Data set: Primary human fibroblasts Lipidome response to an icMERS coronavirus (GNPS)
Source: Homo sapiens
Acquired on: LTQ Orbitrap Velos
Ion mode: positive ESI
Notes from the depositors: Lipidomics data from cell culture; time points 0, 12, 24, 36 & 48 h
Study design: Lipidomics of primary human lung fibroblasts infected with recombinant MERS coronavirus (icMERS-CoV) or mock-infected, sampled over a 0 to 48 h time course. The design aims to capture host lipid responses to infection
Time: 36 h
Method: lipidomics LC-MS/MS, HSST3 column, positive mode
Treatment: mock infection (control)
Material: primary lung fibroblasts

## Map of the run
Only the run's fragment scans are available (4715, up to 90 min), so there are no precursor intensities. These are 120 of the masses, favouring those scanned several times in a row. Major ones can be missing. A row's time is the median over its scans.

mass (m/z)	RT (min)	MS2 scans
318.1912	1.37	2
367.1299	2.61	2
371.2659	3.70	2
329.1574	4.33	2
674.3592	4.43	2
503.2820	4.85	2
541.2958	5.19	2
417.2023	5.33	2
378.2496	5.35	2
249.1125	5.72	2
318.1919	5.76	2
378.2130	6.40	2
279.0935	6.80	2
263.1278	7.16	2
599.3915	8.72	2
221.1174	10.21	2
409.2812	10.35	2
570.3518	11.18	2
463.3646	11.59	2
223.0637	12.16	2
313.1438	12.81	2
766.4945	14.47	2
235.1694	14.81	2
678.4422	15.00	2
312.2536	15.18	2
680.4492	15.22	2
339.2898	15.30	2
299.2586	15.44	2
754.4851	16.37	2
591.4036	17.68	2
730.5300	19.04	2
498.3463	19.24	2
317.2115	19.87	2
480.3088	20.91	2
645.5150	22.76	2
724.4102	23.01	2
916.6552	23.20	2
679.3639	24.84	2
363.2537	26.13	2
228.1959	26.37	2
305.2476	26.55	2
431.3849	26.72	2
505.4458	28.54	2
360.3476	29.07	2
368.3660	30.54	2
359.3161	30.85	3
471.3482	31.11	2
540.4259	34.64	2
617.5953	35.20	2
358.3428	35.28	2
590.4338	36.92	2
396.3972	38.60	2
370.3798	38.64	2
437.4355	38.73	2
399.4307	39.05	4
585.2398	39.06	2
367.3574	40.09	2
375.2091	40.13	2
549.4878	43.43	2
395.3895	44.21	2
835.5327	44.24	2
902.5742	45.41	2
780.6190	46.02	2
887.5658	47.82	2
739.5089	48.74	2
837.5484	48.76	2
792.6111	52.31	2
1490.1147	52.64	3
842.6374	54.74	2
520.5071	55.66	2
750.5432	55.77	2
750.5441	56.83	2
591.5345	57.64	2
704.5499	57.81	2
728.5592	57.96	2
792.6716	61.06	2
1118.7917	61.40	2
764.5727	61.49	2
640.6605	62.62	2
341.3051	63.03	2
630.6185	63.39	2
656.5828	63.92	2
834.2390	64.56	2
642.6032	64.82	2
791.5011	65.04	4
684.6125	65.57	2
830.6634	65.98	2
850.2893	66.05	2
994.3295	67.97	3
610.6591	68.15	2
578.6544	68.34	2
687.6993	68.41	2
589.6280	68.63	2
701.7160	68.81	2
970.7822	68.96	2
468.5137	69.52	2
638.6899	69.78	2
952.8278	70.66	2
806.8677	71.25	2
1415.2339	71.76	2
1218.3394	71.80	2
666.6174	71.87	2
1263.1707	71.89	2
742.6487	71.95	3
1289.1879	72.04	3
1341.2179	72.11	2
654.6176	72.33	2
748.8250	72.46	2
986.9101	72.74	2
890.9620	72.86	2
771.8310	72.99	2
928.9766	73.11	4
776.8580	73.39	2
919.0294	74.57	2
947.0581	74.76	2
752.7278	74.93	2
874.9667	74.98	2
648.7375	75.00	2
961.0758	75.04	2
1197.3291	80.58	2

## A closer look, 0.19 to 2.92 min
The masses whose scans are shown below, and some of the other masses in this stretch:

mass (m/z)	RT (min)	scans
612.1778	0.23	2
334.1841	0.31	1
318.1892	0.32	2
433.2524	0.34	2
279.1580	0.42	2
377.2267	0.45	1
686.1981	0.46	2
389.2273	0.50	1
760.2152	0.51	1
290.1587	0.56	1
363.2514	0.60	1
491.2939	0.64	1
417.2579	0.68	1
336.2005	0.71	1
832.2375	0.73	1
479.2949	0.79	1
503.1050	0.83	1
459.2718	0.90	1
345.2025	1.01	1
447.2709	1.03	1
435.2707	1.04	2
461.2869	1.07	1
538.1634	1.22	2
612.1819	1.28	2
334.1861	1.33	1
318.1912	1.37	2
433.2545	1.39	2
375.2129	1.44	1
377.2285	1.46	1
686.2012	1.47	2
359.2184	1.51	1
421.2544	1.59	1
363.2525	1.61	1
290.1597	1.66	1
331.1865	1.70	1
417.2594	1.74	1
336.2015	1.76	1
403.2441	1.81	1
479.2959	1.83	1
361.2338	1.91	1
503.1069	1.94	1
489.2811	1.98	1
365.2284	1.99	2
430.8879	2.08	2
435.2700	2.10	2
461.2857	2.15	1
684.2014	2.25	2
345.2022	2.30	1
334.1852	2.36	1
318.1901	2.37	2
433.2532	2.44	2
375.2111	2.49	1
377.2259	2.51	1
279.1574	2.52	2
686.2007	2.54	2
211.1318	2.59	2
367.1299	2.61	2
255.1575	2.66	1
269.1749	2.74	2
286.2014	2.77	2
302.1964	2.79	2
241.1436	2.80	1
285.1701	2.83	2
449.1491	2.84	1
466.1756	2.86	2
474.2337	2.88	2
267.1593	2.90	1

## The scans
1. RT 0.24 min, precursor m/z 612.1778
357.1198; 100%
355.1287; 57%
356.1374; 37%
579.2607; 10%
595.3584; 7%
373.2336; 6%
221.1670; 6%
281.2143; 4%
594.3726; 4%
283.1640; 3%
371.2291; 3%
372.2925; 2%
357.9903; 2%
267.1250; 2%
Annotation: Likely siloxane background ion. This scan alone may not settle the call.

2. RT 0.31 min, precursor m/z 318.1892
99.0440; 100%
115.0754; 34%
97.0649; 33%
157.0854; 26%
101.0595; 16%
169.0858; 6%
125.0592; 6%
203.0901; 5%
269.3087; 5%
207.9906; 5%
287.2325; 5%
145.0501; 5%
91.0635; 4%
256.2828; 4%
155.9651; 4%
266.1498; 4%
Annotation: Likely formula C15H24O6 ([M+NH4]+, ion C15H28NO6+).
Assigned peaks: 97.0649 = C6H9O+; 99.0440 = C5H7O2+; 101.0595 = C5H9O2+; 115.0754 = C6H11O2+; 125.0592 = C7H9O2+; 145.0501 = C6H9O4+; 157.0854 = C8H13O3+; 169.0858 = C9H13O3+; 203.0901 = C9H15O5+

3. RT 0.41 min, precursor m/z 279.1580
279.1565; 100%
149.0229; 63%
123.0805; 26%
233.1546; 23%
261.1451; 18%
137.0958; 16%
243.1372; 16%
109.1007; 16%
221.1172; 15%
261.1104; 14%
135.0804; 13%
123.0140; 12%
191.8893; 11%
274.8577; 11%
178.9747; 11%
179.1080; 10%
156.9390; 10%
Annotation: Likely formula C16H22O4 ([M+H]+, ion C16H23O4+). Likely class: Benzene and substituted derivatives.
Assigned peaks: 109.1007 = C8H13+; 123.0805 = C8H11O+; 135.0804 = C9H11O+; 137.0958 = C9H13O+; 149.0229 = C8H5O3+; 221.1172 = C13H17O3+; 233.1546 = C15H21O2+; 243.1372 = C16H19O2+; 279.1565 = precursor

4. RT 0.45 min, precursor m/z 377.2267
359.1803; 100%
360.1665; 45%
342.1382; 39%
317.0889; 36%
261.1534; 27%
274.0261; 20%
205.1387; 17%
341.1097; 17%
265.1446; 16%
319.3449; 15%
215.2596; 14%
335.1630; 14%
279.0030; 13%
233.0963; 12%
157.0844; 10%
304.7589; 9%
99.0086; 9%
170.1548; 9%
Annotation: Small ions: 170.1548 C10H20NO+, 99.0086 C4H3O3+. No formula scored well. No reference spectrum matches.

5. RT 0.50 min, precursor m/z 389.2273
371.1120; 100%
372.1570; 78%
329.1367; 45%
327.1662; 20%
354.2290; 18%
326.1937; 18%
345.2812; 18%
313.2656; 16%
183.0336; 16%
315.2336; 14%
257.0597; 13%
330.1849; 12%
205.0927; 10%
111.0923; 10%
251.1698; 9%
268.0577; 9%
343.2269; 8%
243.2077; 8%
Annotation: Small ions: 111.0923 C6H11N2+. No formula scored well. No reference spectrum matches.

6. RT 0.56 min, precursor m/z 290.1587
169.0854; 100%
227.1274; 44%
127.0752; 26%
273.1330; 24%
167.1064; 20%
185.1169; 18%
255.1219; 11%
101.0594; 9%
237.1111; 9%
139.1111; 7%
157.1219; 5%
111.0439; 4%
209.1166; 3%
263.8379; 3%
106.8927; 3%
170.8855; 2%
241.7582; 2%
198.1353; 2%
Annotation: Likely formula C13H20O6 ([M+NH4]+, ion C13H24NO6+).
Chance of each structure for C13H20O6 [M+NH4]+: 5% 6,8-dioxotridecanedioic acid, O=C(O)CCCCC(=O)CC(=O)CCCCC(=O)O; 3% CCC1CC(=O)OC(C)CC(=O)OC(C)CC(=O)O1; 3% CC(C)(CC(=O)CC(=O)CC(C)(C)C(=O)O)C(=O)O (in silico); 89% none of these
Assigned peaks: 101.0594 = C5H9O2+; 127.0752 = C7H11O2+; 139.1111 = C9H15O+; 157.1219 = C9H17O2+; 167.1064 = C10H15O2+; 169.0854 = C9H13O3+; 185.1169 = C10H17O3+; 227.1274 = C12H19O4+; 237.1111 = C13H17O4+; 255.1219 = C13H19O5+; 273.1330 = C13H21O6+

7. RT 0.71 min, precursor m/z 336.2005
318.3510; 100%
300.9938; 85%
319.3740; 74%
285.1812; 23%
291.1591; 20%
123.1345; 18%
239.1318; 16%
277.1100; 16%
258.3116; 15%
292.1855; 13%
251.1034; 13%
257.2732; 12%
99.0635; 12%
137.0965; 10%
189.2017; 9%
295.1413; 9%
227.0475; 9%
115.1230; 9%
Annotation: Small ions: 137.0965 C9H13O+, 115.1230 C6H15N2+. No formula scored well. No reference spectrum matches.

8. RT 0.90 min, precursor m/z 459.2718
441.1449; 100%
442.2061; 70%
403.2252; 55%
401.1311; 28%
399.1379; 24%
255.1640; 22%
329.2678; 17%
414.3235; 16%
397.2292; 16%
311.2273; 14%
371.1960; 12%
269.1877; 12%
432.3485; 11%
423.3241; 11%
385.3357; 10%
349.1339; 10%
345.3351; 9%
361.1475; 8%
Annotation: Ion formula probably C25H40NaO6+. Much of the strong signal is not assigned to this ion.

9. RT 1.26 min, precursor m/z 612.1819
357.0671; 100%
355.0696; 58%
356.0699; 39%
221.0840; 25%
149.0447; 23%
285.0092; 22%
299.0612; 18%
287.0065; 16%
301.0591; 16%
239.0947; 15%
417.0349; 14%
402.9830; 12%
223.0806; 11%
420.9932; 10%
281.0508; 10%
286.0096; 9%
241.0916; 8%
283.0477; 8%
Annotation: Likely siloxane background ion. This scan alone may not settle the call.

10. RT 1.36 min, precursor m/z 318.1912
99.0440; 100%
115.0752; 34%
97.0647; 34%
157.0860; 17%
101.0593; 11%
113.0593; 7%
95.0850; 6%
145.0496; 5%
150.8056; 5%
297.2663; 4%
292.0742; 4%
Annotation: Likely formula C15H24O6 ([M+NH4]+, ion C15H28NO6+).
Assigned peaks: 95.0850 = C7H11+; 97.0647 = C6H9O+; 99.0440 = C5H7O2+; 101.0593 = C5H9O2+; 113.0593 = C6H9O2+; 115.0752 = C6H11O2+; 145.0496 = C6H9O4+; 157.0860 = C8H13O3+

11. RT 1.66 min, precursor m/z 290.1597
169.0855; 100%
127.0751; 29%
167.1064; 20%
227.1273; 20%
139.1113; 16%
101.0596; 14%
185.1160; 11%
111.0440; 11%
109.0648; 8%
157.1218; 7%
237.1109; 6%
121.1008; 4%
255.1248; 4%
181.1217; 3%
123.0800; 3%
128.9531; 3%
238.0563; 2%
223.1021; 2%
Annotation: Likely formula C13H20O6 ([M+NH4]+, ion C13H24NO6+).
Chance of each structure for C13H20O6 [M+NH4]+: 5% 6,8-dioxotridecanedioic acid, O=C(O)CCCCC(=O)CC(=O)CCCCC(=O)O; 3% CCC1CC(=O)OC(C)CC(=O)OC(C)CC(=O)O1; 3% CC(C)(CC(=O)CC(=O)CC(C)(C)C(=O)O)C(=O)O (in silico); 89% none of these
Assigned peaks: 101.0596 = C5H9O2+; 109.0648 = C7H9O+; 111.0440 = C6H7O2+; 121.1008 = C9H13+; 127.0751 = C7H11O2+; 139.1113 = C9H15O+; 157.1218 = C9H17O2+; 167.1064 = C10H15O2+; 169.0855 = C9H13O3+; 185.1160 = C10H17O3+; 227.1273 = C12H19O4+; 237.1109 = C13H17O4+

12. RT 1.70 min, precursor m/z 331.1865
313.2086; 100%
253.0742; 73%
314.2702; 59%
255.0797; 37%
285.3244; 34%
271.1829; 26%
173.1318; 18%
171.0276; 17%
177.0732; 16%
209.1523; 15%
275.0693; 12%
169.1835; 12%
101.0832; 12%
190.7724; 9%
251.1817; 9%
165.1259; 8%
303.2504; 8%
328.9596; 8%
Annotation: Composition C15H27N2O6+; not identified further. Another ion of the same compound would help confirm this. Much of the strong signal is not assigned to this ion.

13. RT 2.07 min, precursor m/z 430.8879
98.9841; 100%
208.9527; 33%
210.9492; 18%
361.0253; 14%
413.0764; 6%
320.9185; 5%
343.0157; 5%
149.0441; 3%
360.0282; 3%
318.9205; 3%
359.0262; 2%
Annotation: Likely inorganic or metal-containing ion.

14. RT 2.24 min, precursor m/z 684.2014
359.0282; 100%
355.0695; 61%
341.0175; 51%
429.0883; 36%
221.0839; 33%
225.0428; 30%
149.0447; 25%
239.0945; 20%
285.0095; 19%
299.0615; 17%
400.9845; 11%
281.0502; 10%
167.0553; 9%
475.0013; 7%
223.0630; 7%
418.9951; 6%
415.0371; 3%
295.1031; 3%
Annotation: Likely siloxane background ion.

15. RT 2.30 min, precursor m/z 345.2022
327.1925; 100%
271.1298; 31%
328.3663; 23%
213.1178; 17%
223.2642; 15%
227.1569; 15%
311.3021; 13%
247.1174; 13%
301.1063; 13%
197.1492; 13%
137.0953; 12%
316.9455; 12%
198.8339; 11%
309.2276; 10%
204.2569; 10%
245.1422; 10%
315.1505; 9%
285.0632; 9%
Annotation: Losses from the precursor: H2O to 327.1925. Ranked ion formulas (unconfirmed): C16H29N2O6+ 0.74. Top candidate: [M+H]+ of C16H28N2O6. Under C16H29N2O6+: assigned ions: 327.1925 C16H27N2O5+, 271.1298 C12H19N2O5+, 247.1174 C11H19O6+, 137.0953 C9H13O+. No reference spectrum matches.

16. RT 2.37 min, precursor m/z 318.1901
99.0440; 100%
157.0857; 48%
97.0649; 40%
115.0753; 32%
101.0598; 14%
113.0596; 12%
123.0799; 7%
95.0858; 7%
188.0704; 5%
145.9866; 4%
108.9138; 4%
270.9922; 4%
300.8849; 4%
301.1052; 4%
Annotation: Likely formula C15H24O6 ([M+NH4]+, ion C15H28NO6+).
Assigned peaks: 95.0858 = C7H11+; 97.0649 = C6H9O+; 99.0440 = C5H7O2+; 101.0598 = C5H9O2+; 113.0596 = C6H9O2+; 115.0753 = C6H11O2+; 123.0799 = C8H11O+; 157.0857 = C8H13O3+

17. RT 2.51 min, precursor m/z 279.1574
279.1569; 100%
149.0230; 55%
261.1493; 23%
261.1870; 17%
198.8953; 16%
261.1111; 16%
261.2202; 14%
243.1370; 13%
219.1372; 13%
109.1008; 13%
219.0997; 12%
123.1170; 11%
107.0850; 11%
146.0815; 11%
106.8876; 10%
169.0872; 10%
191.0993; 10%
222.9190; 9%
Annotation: Composition C16H23O4+; not identified further. This scan alone may not settle the call.

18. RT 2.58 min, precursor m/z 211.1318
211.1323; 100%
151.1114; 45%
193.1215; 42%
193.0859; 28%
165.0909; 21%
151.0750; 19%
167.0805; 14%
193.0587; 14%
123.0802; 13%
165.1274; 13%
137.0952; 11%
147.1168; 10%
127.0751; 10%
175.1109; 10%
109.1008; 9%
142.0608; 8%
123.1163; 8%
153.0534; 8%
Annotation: Likely formula C12H18O3 ([M+H]+, ion C12H19O3+).
Assigned peaks: 109.1008 = C8H13+; 123.0802 = C8H11O+; 123.1163 = C9H15+; 127.0751 = C7H11O2+; 137.0952 = C9H13O+; 147.1168 = C11H15+; 151.0750 = C9H11O2+; 151.1114 = C10H15O+; 165.0909 = C10H13O2+; 165.1274 = C11H17O+; 175.1109 = C12H15O+; 193.1215 = C12H17O2+; 211.1323 = precursor

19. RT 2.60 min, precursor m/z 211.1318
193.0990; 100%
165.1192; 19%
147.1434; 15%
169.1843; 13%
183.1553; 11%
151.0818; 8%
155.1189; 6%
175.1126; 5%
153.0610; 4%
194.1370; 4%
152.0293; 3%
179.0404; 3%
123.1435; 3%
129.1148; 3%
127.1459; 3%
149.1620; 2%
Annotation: Composition C12H19O3+; not identified further. This scan alone may not settle the call. Much of the strong signal is not assigned to this ion.

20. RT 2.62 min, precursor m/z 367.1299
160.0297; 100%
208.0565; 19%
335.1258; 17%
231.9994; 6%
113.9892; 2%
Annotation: [M+H]+ of C17H22N2O5S; best candidate, uncertain: COC(=O)C(NC(=O)Cc1ccccc1)C1NC(C(=O)O)C(C)(C)S1. This scan alone may not settle the call.
Chance of each structure for C17H22N2O5S [M+H]+: 50% COC(=O)C(NC(=O)Cc1ccccc1)C1NC(C(=O)O)C(C)(C)S1; 50% none of these
Assigned peaks: 208.0565 = C11H12O2S+•

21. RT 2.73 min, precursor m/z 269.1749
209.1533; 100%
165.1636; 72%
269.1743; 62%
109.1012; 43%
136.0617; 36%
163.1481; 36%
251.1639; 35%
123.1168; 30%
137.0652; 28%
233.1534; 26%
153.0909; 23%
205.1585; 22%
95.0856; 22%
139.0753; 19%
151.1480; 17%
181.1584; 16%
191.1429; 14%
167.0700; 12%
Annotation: Composition C15H25O4+; not identified further.
Assigned peaks: 95.0856 = C7H11+; 109.1012 = C8H13+; 123.1168 = C9H15+; 139.0753 = C8H11O2+; 151.1480 = C11H19+; 153.0909 = C9H13O2+; 163.1481 = C12H19+; 165.1636 = C12H21+; 167.0700 = C9H11O3+; 181.1584 = C12H21O+; 191.1429 = C13H19O+; 205.1585 = C14H21O+; 209.1533 = C13H21O2+; 233.1534 = C15H21O2+; 251.1639 = C15H23O3+; 269.1743 = precursor

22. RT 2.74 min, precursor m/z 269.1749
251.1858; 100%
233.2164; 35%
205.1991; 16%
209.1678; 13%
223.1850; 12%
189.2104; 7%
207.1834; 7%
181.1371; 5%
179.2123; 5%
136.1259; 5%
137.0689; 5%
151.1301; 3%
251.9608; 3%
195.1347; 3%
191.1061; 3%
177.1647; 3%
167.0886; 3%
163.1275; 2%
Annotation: Composition C15H25O4+; not identified further. This scan alone may not settle the call. Much of the strong signal is not assigned to this ion.

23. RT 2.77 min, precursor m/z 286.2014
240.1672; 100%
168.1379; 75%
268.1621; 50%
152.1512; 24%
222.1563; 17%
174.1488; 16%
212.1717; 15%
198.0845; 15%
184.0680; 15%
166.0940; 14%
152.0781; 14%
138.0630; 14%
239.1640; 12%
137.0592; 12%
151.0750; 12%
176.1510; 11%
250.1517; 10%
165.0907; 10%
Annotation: Ion formula probably C15H28NO4+. This scan alone may not settle the call.

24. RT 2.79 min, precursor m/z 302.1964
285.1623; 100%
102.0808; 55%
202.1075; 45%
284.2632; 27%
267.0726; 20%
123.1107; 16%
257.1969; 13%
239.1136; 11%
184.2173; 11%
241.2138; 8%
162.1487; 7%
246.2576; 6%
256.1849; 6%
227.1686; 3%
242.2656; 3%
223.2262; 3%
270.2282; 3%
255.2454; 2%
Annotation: Composition C15H28NO5+; not identified further. This scan alone may not settle the call. Much of the strong signal is not assigned to this ion.

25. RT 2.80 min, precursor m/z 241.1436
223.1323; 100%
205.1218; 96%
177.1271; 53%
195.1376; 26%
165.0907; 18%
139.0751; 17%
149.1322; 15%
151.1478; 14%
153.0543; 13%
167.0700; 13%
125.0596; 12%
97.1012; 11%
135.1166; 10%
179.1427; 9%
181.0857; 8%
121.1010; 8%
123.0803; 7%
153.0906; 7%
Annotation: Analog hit: Loliolide | CC1(C)CC(O)CC2(C)OC(=O)C=C12 | [M+H]+ | delta +44.0262 | +C2H4O. (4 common, 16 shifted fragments) That gives C13H20O4 ([M+H]+). The link is tentative.
Assigned peaks: 123.0803 = C8H11O+; 135.1166 = C10H15+; 139.0751 = C8H11O2+; 153.0906 = C9H13O2+; 165.0907 = C10H13O2+; 167.0700 = C9H11O3+; 177.1271 = C12H17O+; 179.1427 = C12H19O+; 181.0857 = C10H13O3+; 195.1376 = C12H19O2+; 205.1218 = C13H17O2+; 223.1323 = C13H19O3+

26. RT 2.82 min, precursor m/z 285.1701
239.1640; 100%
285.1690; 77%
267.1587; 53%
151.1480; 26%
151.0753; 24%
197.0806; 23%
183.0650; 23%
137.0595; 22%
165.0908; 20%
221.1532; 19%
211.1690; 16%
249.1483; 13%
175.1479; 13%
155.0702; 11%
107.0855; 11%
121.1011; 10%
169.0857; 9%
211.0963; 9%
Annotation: Likely formula C15H24O5 ([M+H]+, ion C15H25O5+).
Chance of each structure for C15H24O5 [M+H]+: 10% CCCCC(C)CCCC1=C(O)C(CC(=O)O)OC1=O; 90% none of these
Assigned peaks: 107.0855 = C8H11+; 121.1011 = C9H13+; 137.0595 = C8H9O2+; 151.0753 = C9H11O2+; 151.1480 = C11H19+; 155.0702 = C8H11O3+; 165.0908 = C10H13O2+; 169.0857 = C9H13O3+; 175.1479 = C13H19+; 183.0650 = C9H11O4+; 197.0806 = C10H13O4+; 211.0963 = C11H15O4+; 211.1690 = C13H23O2+; 221.1532 = C14H21O2+; 239.1640 = C14H23O3+; 249.1483 = C15H21O3+; 267.1587 = C15H23O4+; 285.1690 = precursor

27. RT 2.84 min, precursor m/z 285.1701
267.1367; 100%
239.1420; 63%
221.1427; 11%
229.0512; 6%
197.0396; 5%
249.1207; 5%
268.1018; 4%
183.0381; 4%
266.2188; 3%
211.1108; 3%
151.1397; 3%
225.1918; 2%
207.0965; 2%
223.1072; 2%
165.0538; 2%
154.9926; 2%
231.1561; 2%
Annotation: Ion formula probably C15H25O5+. This scan alone may not settle the call. Much of the strong signal is not assigned to this ion.

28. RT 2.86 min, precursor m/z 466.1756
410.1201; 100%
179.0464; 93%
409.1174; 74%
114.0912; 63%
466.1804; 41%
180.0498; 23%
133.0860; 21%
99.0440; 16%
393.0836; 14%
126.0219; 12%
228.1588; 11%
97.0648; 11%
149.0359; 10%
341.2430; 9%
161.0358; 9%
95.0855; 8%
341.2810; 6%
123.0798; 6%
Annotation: Small ions: 95.0855 C7H11+. No formula scored well. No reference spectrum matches.

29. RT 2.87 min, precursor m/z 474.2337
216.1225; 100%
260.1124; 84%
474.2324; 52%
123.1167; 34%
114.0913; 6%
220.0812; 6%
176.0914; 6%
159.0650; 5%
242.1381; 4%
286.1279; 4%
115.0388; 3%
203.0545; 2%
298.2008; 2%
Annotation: Ion formula probably C22H36NO10+.
Assigned peaks: 114.0913 = C6H12NO+; 123.1167 = C9H15+; 159.0650 = C7H11O4+; 176.0914 = C7H14NO4+; 216.1225 = C10H18NO4+; 220.0812 = C8H14NO6+; 242.1381 = C12H20NO4+; 260.1124 = C11H18NO6+; 474.2324 = precursor

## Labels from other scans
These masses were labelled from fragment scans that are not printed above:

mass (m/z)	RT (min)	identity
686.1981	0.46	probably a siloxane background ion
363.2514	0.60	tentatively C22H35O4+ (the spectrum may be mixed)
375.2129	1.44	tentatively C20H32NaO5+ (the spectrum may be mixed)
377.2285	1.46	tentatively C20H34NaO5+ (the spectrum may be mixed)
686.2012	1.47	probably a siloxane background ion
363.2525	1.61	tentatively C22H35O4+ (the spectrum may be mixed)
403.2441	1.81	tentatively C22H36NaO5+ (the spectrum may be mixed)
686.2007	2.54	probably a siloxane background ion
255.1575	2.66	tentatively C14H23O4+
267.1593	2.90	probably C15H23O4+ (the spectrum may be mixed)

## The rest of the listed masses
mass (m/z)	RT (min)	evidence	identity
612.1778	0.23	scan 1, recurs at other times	probably a siloxane background ion (perhaps background, or a peak's tail)
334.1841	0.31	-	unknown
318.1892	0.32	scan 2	probably C15H24O6 [M+NH4]+
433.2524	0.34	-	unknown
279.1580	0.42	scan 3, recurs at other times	probably C16H22O4 [M+H]+ (perhaps background, or a peak's tail)
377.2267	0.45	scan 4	unknown
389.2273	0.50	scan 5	unknown
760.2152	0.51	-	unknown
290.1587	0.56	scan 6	probably C13H20O6 [M+NH4]+
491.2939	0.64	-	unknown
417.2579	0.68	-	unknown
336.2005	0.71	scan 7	unknown
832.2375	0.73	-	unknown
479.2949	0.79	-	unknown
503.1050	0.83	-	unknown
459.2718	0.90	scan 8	tentatively C25H40NaO6+ (the spectrum may be mixed)
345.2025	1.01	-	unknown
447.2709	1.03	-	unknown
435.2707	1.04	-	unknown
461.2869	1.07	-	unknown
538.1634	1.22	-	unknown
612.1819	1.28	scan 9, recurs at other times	probably a siloxane background ion (perhaps background, or a peak's tail)
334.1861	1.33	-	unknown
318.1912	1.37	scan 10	probably C15H24O6 [M+NH4]+
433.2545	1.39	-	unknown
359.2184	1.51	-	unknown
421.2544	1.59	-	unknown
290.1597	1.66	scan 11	probably C13H20O6 [M+NH4]+
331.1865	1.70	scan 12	probably C15H27N2O6+ (the spectrum may be mixed)
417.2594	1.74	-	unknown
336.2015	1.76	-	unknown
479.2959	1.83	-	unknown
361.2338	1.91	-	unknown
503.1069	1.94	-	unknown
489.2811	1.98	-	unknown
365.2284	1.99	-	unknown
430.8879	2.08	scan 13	probably an inorganic or metal-containing ion
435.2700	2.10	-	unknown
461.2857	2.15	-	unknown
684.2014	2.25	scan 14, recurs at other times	probably a siloxane background ion (perhaps background, or a peak's tail)
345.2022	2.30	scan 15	unknown
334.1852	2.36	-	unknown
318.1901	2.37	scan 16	probably C15H24O6 [M+NH4]+
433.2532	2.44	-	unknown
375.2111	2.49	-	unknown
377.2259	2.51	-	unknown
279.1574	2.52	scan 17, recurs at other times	probably C16H23O4+ (perhaps background, or a peak's tail)
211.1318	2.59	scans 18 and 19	probably C12H18O3 [M+H]+
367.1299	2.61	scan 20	tentatively COC(=O)C(NC(=O)Cc1ccccc1)C1NC(C(=O)O)C(C)(C)S1, C17H22N2O5S [M+H]+
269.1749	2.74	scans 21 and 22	C15H25O4+
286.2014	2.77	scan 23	tentatively C15H28NO4+
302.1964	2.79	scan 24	probably C15H28NO5+ (the spectrum may be mixed)
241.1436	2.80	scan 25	probably C13H20O4 [M+H]+
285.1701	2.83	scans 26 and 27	probably C15H24O5 [M+H]+
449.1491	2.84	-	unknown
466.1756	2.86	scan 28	unknown
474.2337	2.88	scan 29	tentatively C22H36NO10+